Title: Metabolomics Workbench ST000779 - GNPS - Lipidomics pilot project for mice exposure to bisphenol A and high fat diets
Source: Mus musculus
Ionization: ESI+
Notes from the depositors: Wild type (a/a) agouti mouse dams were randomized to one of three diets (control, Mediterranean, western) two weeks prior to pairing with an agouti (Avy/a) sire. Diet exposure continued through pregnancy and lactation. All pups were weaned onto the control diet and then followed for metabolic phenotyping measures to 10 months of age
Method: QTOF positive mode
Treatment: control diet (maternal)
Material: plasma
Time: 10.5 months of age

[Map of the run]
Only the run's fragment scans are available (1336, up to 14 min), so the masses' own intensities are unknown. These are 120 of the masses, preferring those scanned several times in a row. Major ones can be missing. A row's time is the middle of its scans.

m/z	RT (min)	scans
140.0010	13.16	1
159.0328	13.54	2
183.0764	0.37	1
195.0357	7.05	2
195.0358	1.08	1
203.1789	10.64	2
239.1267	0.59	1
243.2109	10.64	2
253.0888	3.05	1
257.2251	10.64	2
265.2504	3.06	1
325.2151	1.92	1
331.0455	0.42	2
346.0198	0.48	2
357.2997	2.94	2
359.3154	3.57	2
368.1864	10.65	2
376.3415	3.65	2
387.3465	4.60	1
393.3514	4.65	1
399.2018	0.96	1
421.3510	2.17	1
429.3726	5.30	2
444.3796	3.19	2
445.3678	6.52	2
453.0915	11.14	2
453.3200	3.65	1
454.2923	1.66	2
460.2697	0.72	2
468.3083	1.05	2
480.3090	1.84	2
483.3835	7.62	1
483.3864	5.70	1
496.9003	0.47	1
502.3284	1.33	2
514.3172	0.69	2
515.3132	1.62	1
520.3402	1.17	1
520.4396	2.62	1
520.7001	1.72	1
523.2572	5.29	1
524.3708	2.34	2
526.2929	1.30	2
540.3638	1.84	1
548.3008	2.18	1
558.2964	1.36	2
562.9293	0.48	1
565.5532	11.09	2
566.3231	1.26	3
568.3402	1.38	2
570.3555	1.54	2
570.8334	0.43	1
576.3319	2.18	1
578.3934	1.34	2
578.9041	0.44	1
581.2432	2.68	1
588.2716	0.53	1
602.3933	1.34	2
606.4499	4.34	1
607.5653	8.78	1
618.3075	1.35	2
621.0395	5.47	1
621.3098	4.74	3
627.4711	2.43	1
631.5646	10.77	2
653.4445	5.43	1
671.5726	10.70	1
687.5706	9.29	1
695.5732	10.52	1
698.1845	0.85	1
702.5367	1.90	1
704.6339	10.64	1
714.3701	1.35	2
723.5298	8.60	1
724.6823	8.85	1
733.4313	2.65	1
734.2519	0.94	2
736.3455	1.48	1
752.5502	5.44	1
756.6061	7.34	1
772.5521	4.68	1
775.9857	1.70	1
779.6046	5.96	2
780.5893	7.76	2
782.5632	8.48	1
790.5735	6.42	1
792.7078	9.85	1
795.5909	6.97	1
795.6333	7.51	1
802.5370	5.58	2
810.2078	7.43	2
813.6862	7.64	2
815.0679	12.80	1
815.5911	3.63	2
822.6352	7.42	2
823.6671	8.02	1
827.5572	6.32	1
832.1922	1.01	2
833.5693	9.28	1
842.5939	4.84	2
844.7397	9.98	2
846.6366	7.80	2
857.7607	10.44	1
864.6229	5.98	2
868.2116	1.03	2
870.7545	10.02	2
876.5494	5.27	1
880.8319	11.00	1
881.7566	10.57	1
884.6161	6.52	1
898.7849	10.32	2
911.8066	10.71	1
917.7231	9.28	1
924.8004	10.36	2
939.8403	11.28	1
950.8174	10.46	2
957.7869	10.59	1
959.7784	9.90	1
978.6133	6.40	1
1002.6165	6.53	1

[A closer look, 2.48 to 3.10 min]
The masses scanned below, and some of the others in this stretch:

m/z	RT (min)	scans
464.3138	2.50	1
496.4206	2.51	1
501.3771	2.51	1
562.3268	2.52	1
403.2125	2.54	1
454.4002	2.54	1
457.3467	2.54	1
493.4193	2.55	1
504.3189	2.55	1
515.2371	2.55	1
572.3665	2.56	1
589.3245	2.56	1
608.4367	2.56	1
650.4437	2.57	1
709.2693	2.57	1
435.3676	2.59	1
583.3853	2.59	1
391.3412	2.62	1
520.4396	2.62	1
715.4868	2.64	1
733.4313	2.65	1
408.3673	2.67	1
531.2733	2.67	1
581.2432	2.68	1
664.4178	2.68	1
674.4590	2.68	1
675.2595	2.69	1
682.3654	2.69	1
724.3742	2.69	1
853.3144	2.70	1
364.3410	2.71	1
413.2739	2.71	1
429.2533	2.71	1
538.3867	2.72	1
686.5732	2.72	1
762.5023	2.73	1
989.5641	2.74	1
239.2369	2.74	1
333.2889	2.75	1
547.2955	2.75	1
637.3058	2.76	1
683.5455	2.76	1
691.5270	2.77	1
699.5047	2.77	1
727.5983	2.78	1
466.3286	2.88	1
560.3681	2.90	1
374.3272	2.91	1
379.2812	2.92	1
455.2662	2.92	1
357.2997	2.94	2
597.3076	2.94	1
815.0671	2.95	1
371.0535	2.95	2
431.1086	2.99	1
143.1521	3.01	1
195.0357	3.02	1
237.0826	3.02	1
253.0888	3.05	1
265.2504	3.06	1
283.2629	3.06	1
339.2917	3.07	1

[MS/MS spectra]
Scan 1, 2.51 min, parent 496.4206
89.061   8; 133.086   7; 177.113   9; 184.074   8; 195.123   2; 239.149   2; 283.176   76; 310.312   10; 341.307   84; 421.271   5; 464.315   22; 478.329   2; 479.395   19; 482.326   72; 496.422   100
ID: Composition C26H58NO7+; not identified further. This scan alone may not settle the call.

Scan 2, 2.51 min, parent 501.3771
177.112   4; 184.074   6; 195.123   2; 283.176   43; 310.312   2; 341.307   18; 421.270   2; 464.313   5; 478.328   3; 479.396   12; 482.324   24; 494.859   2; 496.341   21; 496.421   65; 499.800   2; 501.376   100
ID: Best ion formula, uncertain: C26H54NaO7+.

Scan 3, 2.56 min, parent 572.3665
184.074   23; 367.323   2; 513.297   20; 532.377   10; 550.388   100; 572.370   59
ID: Composition C28H56NNaO7P+; not identified further.

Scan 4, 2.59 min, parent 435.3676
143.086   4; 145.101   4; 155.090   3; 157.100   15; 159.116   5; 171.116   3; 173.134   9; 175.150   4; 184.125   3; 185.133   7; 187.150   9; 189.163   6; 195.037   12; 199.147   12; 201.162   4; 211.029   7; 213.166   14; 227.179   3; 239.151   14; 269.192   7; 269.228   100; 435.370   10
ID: Composition C24H51O6+; not identified further. This scan alone may not settle the call. Some main peaks are unassigned, so the spectrum may be mixed.

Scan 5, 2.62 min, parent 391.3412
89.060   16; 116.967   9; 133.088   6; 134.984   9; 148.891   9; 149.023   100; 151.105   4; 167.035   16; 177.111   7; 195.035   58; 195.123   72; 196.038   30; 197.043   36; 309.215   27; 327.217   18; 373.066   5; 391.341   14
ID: Best ion formula, uncertain: C22H47O5+.

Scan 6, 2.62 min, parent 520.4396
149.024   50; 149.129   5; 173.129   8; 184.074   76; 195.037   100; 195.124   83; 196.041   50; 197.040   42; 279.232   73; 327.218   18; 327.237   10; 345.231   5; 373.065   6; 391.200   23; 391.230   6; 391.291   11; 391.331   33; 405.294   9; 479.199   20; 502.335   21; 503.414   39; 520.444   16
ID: Losses from the precursor: NH3 to 503.414. By mass alone: 149.129 C6H17N2O2+. Formula: undetermined. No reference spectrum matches.

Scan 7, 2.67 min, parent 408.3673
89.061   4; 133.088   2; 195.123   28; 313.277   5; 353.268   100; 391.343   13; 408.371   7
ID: C22H50NO5+; most likely C22H46O5 as [M+NH4]+. No structure assigned. Some main peaks are unassigned, so the spectrum may be mixed.

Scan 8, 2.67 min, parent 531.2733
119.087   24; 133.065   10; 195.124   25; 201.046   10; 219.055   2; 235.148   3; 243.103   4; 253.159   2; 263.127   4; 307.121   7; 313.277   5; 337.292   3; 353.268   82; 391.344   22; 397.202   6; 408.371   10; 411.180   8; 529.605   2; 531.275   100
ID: By mass alone: 119.087 C9H11+. Candidate ion formulas, none certain: C25H43N2O8S+, score 0.16. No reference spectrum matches.

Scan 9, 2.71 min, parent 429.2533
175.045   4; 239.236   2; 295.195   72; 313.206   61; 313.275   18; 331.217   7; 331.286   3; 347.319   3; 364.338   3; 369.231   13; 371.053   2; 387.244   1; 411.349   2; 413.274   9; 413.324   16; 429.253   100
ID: Candidate ion formulas, none certain: C19H43O6P2+, score 0.54. The first would be C19H42O6P2 as [M+H]+. Under C19H43O6P2+: assigned product ions: 369.231 C17H39O4P2+, 331.217 C14H37O4P2+, 313.275 C19H37O3+, 313.206 C14H35O3P2+. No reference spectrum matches.

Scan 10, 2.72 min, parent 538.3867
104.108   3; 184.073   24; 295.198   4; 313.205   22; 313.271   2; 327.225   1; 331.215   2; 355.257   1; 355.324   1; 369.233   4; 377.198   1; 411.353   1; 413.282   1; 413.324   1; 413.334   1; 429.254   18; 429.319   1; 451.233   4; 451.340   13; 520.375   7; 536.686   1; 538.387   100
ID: LPC 19:0, C27H56NO7P, [M+H]+; lysophosphatidylcholine by its class-specific fragments. The spectrum gives chain length, not branching or attachment site.
Peak assignments: 104.108 C5H14NO+ | 184.073 C5H15NO4P+ | 538.387 C27H57NO7P+ precursor

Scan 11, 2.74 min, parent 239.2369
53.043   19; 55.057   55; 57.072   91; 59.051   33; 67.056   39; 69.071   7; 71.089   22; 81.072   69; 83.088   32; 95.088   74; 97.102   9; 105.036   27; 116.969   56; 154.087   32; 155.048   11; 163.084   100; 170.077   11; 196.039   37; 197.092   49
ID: C16H31O+; most likely C16H30O as [M+H]+. No structure assigned. Some main peaks are unassigned, so the spectrum may be mixed.

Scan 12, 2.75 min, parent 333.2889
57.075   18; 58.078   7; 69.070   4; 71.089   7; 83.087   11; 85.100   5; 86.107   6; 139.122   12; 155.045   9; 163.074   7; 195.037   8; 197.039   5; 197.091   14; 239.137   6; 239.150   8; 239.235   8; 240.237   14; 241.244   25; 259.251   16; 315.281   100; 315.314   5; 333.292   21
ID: Candidate ion formulas, none certain: C21H37N2O+, score 0.58. The first would be C21H36N2O as [M+H]+. Under C21H37N2O+: fragments: 315.281 C21H35N2+, 139.122 C8H15N2+, 69.070 C5H9+. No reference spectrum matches.

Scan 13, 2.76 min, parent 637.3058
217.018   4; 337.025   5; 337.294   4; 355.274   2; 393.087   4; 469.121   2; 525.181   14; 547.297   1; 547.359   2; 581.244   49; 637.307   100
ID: Best ion formula, uncertain: C33H51O8P2+. Another ion of the same compound would help confirm this.
Peak assignments: 217.018 C8H11O3P2+ | 337.025 C11H15O8P2+ | 393.087 C15H23O8P2+ | 469.121 C21H27O8P2+ (C12H24 lost) | 525.181 C25H35O8P2+ (C8H16 lost) | 581.244 C29H43O8P2+ (C4H8 lost) | 637.307 C33H51O8P2+ precursor

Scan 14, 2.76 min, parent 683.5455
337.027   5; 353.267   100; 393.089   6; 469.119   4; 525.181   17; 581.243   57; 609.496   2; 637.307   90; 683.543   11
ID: Best ion formula, uncertain: C38H76NaO8+. This scan alone may not settle the call. Some main peaks are unassigned, so the spectrum may be mixed.

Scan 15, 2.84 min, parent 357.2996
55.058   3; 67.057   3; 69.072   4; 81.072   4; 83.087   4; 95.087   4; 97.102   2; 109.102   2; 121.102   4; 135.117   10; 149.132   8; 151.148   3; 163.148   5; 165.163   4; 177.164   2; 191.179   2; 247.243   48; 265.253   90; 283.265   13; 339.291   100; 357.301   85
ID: [M+H]+ of MG 18:1, C21H40O4; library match, given at the level the spectrum supports. The chain is known only by its carbons and double bonds. Compound class: monoacylglycerol.
Peak assignments: 83.087 C6H11+ | 95.087 C7H11+ | 97.102 C7H13+ | 109.102 C8H13+ | 121.102 C9H13+ | 135.117 C10H15+ | 149.132 C11H17+ | 151.148 C11H19+ | 163.148 C12H19+ | 165.163 C12H21+ (C9H20O4 lost) | 247.243 C18H31+ | 265.253 C18H33O+ (C3H8O3 lost) | 283.265 C18H35O2+ (C3H6O2 lost) | 339.291 C21H39O3+ (H2O lost) | 357.301 C21H41O4+ precursor

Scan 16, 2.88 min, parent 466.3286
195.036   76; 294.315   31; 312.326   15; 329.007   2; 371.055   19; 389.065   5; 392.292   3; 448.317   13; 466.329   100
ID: Best ion formula, uncertain: C23H49NO6P+.

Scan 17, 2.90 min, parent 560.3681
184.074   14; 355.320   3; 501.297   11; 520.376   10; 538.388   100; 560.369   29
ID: Composition C27H56NNaO7P+; not identified further. Some main peaks are unassigned, so the spectrum may be mixed.

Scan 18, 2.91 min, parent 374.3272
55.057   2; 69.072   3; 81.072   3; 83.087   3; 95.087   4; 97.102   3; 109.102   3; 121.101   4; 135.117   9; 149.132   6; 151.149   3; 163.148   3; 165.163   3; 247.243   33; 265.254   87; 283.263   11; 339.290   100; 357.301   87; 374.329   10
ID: Elutes with scan 15, and together they fit one molecule, C21H40O4, as [M+H]+ there and [M+NH4]+ here. Lipid MG 18:1 (C21H40O4, [M+NH4]+); chains and positions are not fixed.
Peak assignments: 121.101 C9H13+ | 135.117 C10H15+ | 149.132 C11H17+ | 247.243 C18H31+ | 265.254 C18H33O+ | 283.263 C18H35O2+ (C3H9NO2 lost) | 339.290 C21H39O3+ (H2O + NH3 lost) | 357.301 C21H41O4+ (NH3 lost) | 374.329 C21H44NO4+ precursor

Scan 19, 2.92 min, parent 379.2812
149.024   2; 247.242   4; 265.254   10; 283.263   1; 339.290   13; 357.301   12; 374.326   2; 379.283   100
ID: Appears at about the same time as scan 15, and the two masses fit one molecule, C21H40O4, as [M+H]+ there and [M+Na]+ here. So this ion is probably C21H40NaO4+.
Peak assignments: 247.242 C18H31+ | 265.254 C18H33O+ (C3H7NaO3 lost) | 283.263 C18H35O2+ (C3H5NaO2 lost) | 339.290 C21H39O3+ (HNaO lost) | 379.283 C21H40NaO4+ precursor

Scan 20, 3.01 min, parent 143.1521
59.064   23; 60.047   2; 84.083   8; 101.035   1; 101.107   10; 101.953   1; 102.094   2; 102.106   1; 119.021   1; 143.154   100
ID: C8H19N2+; most likely C8H18N2 as [M+H]+. No structure assigned.

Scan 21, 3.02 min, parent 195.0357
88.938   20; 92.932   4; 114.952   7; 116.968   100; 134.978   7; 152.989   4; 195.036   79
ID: Reads as inorganic or metal-containing ion.

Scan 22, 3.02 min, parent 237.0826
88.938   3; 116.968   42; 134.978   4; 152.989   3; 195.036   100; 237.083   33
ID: Reads as inorganic or metal-containing ion.

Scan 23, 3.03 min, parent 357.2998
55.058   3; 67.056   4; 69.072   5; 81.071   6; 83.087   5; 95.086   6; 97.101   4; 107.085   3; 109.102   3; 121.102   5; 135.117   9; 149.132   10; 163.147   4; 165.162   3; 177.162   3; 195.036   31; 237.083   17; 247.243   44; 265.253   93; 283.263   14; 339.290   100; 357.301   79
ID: Composition C21H41O4+; not identified further. Class: Glycerolipids.
Peak assignments: 81.071 C6H9+ | 83.087 C6H11+ | 95.086 C7H11+ | 121.102 C9H13+ | 135.117 C10H15+ | 149.132 C11H17+ | 247.243 C18H31+ | 265.253 C18H33O+ (C3H8O3 lost) | 283.263 C18H35O2+ (C3H6O2 lost) | 339.290 C21H39O3+ (H2O lost) | 357.301 C21H41O4+ precursor

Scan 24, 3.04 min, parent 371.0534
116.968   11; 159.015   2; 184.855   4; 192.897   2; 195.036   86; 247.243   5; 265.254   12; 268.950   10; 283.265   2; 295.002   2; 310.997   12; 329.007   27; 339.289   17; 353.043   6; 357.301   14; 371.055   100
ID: Reads as metal adduct ion. This scan alone may not settle the call.

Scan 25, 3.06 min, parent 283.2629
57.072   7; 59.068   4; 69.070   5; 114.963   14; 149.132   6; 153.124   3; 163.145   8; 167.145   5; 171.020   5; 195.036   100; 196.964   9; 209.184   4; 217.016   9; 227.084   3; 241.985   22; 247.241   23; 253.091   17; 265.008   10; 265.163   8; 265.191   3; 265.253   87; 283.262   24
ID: Best ion formula, uncertain: C18H35O2+. Some main peaks are unassigned, so the spectrum may be mixed.

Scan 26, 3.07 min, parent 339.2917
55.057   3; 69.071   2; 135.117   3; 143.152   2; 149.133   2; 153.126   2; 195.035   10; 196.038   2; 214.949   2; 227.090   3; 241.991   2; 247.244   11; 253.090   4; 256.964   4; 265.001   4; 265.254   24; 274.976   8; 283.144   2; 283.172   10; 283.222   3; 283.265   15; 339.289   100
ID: By mass alone: 135.117 C10H15+, 69.071 C5H9+. Formula: undetermined. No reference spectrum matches.

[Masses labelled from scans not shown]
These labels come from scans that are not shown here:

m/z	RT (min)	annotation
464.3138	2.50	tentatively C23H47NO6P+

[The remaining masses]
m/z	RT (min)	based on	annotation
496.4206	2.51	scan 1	probably C26H58NO7+
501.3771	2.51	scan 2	tentatively C26H54NaO7+
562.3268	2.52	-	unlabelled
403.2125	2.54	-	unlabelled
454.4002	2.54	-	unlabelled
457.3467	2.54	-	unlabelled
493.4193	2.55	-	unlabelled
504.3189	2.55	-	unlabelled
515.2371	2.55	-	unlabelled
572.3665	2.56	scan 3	probably C28H56NNaO7P+
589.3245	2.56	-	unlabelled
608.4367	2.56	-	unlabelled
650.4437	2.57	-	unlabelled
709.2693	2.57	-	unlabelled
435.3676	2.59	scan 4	probably C24H51O6+ (the spectrum may be mixed)
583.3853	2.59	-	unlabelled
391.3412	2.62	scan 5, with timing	probably [M+H]+ of the molecule that gives 408.3673 (C22H46O5)
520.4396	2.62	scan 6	unlabelled
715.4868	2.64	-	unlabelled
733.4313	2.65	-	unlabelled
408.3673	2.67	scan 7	probably C22H46O5 [M+NH4]+ (the spectrum may be mixed)
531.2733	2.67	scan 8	unlabelled
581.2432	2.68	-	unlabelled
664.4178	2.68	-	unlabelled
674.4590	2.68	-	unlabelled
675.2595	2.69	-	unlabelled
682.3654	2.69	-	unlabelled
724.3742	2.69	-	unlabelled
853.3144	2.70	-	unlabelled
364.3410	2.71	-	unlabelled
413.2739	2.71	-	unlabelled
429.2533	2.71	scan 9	unlabelled
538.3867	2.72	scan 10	LPC 19:0, C27H56NO7P [M+H]+
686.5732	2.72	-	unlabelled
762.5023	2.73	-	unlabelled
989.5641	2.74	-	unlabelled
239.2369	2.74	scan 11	probably C16H30O [M+H]+ (the spectrum may be mixed)
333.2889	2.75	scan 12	unlabelled
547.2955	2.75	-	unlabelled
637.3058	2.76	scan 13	tentatively C33H51O8P2+
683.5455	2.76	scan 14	tentatively C38H76NaO8+ (the spectrum may be mixed)
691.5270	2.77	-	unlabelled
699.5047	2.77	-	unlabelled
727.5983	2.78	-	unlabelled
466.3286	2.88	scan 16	tentatively C23H49NO6P+
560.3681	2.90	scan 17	probably C27H56NNaO7P+ (the spectrum may be mixed)
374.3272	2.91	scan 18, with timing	probably [M+NH4]+ of the molecule that gives 357.2997 (putatively MG 18:1)
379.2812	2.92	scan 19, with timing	probably [M+Na]+ of the molecule that gives 357.2997 (putatively MG 18:1)
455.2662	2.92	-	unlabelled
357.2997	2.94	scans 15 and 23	putatively MG 18:1, C21H40O4 [M+H]+
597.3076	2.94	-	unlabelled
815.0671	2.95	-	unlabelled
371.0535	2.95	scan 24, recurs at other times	probably a metal adduct ion (perhaps background, or a peak's tail)
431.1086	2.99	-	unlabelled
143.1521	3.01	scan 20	probably C8H18N2 [M+H]+
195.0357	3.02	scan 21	probably an inorganic or metal-containing ion
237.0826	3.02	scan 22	probably an inorganic or metal-containing ion
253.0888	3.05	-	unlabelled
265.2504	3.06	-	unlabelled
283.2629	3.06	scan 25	tentatively C18H35O2+ (the spectrum may be mixed)
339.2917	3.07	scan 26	unlabelled

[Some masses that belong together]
- At 2.67 min, 2 masses probably come from one molecule, C22H46O5: 408.3673 [M+NH4]+ and 391.3412 [M+H]+.
- At 2.94 min, 3 masses probably come from one molecule, putatively MG 18:1 (C21H40O4): 357.2997 [M+H]+, 379.2812 [M+Na]+ and 374.3272 [M+NH4]+.